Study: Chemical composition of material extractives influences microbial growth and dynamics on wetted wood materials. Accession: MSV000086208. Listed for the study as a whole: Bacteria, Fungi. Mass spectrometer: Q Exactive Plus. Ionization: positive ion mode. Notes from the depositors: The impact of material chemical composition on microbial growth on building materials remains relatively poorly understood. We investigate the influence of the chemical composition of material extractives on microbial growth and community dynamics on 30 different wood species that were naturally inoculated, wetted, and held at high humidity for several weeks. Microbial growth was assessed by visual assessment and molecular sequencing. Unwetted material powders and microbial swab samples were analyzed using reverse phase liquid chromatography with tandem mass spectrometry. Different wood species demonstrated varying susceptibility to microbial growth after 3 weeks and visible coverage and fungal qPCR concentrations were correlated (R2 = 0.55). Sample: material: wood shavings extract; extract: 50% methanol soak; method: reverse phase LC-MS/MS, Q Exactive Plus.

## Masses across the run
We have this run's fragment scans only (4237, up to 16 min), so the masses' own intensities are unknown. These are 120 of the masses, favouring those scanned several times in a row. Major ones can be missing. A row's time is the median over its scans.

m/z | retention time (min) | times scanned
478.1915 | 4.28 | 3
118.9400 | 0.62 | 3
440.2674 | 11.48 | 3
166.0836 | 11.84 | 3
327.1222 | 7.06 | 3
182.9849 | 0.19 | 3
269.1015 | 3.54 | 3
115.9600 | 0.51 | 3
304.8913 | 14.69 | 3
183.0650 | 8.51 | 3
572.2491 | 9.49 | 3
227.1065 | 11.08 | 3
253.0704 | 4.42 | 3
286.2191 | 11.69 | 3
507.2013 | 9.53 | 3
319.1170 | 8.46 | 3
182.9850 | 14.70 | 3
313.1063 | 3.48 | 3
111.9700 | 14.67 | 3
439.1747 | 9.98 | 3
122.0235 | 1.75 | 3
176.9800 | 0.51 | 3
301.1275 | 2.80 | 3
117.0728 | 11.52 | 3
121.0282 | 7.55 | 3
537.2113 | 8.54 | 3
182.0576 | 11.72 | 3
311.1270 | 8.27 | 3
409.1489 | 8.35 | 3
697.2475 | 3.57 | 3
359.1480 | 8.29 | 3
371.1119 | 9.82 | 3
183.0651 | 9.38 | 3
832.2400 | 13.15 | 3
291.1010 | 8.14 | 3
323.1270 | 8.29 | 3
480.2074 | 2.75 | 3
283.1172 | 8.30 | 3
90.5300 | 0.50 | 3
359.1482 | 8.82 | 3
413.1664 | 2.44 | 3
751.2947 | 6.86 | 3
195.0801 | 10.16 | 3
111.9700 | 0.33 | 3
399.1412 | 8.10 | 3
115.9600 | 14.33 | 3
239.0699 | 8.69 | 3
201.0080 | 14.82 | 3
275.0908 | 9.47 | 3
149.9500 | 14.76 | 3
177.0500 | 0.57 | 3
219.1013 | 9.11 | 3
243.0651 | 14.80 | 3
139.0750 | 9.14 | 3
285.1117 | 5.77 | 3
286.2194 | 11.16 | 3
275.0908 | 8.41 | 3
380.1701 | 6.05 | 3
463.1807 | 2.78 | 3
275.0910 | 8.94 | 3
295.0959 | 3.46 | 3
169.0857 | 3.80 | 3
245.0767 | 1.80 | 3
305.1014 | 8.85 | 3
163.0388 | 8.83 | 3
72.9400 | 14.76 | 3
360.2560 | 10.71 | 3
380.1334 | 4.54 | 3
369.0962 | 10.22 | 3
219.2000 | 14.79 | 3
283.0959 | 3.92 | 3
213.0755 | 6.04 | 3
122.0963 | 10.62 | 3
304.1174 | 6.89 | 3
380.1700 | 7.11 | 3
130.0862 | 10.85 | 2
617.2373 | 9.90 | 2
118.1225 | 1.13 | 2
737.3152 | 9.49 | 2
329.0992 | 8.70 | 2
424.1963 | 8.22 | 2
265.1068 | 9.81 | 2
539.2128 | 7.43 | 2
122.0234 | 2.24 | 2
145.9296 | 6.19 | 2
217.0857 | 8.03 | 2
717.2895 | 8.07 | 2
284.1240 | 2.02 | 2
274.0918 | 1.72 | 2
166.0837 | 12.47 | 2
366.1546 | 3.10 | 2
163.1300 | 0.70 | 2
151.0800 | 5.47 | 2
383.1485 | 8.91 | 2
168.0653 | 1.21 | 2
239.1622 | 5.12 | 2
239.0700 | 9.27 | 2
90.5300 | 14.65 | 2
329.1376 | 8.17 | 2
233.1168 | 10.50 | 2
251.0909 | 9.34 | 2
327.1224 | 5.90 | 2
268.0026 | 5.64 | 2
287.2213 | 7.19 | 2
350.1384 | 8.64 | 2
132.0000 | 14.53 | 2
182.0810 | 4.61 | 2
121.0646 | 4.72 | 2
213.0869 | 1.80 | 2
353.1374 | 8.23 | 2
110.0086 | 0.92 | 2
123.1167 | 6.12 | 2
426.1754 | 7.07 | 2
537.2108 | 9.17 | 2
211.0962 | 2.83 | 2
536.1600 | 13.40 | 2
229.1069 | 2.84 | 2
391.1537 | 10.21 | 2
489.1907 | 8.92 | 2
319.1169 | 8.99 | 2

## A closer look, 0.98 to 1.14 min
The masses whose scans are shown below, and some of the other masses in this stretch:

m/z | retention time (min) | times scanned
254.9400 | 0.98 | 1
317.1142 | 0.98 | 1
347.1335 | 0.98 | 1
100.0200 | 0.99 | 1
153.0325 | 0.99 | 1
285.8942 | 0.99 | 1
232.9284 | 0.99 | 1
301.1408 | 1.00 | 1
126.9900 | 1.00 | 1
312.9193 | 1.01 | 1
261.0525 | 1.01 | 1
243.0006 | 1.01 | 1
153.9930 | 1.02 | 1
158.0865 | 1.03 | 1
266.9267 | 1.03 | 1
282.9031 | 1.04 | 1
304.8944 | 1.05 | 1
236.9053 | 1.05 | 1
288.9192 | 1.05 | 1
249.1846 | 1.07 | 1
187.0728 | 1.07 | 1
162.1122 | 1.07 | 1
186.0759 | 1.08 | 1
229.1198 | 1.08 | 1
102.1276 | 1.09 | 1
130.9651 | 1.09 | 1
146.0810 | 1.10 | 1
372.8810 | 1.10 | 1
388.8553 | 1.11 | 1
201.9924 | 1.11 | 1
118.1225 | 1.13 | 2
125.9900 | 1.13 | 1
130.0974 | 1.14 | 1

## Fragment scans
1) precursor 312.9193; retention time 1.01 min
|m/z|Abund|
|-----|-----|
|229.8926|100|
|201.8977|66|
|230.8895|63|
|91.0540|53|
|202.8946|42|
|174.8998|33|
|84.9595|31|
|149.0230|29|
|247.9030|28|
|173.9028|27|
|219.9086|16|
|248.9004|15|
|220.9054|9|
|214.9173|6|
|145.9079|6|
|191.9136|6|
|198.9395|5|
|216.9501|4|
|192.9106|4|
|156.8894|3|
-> Reads as inorganic or metal-containing ion. (p = 0.80)

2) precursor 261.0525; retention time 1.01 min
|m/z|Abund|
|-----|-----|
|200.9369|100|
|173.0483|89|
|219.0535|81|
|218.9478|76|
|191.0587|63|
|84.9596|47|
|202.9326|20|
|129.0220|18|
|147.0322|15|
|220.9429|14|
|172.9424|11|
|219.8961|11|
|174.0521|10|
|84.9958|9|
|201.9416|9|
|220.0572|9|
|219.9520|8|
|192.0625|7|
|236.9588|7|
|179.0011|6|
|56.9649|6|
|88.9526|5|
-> Reads as inorganic or metal-containing ion. (p = 0.80)

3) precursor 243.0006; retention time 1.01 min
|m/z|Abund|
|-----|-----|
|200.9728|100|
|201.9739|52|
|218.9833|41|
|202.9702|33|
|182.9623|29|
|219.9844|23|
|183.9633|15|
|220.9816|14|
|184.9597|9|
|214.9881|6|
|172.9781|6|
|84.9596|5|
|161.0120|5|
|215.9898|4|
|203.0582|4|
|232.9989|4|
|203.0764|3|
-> Reads as inorganic or metal-containing ion. (p = 0.80)

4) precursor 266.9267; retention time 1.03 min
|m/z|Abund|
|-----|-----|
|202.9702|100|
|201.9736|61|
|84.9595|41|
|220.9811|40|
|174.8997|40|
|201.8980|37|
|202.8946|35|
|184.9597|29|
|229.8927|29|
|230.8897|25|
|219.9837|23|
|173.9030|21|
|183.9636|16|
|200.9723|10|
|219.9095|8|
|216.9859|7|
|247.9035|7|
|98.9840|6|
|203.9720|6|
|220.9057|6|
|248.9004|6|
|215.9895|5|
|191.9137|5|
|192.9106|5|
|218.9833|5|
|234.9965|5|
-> Reads as inorganic or metal-containing ion. (p = 0.80)

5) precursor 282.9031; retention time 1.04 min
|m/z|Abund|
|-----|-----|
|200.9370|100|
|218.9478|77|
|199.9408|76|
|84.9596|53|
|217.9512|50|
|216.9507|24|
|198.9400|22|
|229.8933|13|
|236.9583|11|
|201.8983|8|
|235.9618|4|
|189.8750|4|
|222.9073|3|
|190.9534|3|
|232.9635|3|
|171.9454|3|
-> Reads as inorganic or metal-containing ion. (p = 0.80)

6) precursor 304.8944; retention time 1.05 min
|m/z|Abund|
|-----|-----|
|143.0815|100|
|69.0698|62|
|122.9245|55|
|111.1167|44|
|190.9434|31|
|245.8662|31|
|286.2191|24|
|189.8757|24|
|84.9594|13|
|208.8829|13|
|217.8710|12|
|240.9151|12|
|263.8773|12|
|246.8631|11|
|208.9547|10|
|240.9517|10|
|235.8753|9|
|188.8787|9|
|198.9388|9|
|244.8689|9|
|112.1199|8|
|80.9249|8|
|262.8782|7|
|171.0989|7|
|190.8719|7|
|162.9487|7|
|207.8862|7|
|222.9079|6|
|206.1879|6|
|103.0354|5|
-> Reads as inorganic or metal-containing ion. A better scan would help confirm this. (p = 0.77)

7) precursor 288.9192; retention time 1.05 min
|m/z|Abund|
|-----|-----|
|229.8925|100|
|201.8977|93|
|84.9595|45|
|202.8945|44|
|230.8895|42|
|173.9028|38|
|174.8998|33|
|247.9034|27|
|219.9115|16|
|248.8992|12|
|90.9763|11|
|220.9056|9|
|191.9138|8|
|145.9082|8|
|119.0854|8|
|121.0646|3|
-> Reads as inorganic or metal-containing ion. (p = 0.80)

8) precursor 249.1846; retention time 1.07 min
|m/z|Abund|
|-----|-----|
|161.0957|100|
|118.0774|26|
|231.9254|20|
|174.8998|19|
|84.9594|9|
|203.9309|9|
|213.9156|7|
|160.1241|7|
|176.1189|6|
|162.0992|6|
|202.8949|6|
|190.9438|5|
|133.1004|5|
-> C16H25O2+; most likely C16H24O2 as [M+H]+. No structure assigned. (p = 0.85)

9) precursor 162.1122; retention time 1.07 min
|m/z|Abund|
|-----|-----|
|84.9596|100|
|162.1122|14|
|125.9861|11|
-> Composition C7H16NO3+; not identified further. Some main peaks are unassigned, so the spectrum may be mixed.

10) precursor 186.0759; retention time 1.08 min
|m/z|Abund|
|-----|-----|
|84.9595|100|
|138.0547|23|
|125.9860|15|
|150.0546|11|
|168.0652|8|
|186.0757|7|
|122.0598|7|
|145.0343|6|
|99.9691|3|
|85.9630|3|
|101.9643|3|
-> Losses from the precursor: 2 H2O to 150.0546. Ion formula probably C8H12NO4+. Some main peaks are unassigned, so the spectrum may be mixed.

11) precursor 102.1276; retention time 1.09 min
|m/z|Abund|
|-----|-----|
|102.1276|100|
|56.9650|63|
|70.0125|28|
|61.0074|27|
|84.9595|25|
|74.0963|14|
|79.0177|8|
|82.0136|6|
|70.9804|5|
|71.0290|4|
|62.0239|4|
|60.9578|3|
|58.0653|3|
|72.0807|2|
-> Losses from the precursor: C2H4 to 74.0963. Composition C6H16N+; not identified further. Some main peaks are unassigned, so the spectrum may be mixed.

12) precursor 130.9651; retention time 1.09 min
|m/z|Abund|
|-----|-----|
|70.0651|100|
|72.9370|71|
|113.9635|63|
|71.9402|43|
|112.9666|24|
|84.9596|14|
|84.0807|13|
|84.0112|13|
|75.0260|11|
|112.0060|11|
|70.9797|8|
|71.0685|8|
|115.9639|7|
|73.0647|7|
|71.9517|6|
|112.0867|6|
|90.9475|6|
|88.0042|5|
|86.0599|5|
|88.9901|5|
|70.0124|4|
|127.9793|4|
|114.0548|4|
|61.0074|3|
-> Losses from the precursor: CH2O2 to 84.9596.

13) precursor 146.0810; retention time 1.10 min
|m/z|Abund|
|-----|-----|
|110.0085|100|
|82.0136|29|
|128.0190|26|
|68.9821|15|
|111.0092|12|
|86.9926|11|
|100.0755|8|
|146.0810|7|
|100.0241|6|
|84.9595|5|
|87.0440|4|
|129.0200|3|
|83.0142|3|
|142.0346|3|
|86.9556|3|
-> Peaks explained: 100.0755 C5H10NO+, 87.0440 C4H7O2+. Ion formula probably C6H12NO3+. Some main peaks are unassigned, so the spectrum may be mixed.

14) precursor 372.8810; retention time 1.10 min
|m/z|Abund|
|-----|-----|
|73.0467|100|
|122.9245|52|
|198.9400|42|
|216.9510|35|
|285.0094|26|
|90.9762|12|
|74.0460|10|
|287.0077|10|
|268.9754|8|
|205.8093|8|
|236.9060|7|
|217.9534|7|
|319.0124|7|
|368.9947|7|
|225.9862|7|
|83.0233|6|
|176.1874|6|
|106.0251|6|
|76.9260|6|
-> Reads as inorganic or metal-containing ion. A better scan would help confirm this. (p = 0.77)

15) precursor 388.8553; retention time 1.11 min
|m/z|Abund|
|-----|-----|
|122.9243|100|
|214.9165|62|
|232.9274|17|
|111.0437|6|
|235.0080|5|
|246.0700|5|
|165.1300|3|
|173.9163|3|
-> Reads as inorganic or metal-containing ion. (p = 0.80)

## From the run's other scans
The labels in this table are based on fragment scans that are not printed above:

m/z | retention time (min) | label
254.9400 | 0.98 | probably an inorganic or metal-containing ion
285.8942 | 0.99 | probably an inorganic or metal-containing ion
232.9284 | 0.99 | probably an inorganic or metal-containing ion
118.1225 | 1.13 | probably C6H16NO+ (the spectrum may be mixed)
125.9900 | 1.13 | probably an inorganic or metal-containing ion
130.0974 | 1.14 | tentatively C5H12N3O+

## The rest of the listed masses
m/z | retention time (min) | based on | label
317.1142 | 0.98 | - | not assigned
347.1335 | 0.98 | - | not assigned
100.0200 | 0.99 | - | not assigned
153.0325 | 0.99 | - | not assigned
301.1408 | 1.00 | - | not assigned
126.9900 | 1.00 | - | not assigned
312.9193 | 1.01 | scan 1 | probably an inorganic or metal-containing ion
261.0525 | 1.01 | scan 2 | probably an inorganic or metal-containing ion
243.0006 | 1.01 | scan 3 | probably an inorganic or metal-containing ion
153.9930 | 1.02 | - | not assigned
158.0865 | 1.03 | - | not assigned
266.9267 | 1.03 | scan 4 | probably an inorganic or metal-containing ion
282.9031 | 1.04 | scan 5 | probably an inorganic or metal-containing ion
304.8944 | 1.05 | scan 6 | probably an inorganic or metal-containing ion
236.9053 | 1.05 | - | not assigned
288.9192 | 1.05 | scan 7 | probably an inorganic or metal-containing ion
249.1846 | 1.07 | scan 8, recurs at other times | probably C16H24O2 [M+H]+ (perhaps background, or a peak's tail)
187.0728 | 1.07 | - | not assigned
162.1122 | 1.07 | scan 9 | probably C7H16NO3+ (the spectrum may be mixed)
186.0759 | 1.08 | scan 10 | tentatively C8H12NO4+ (the spectrum may be mixed)
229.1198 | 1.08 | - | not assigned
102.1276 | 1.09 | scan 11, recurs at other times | probably C6H16N+ (the spectrum may be mixed) (perhaps background, or a peak's tail)
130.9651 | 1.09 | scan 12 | not assigned
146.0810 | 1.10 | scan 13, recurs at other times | tentatively C6H12NO3+ (the spectrum may be mixed) (perhaps background, or a peak's tail)
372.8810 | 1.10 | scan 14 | probably an inorganic or metal-containing ion
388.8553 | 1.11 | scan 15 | probably an inorganic or metal-containing ion
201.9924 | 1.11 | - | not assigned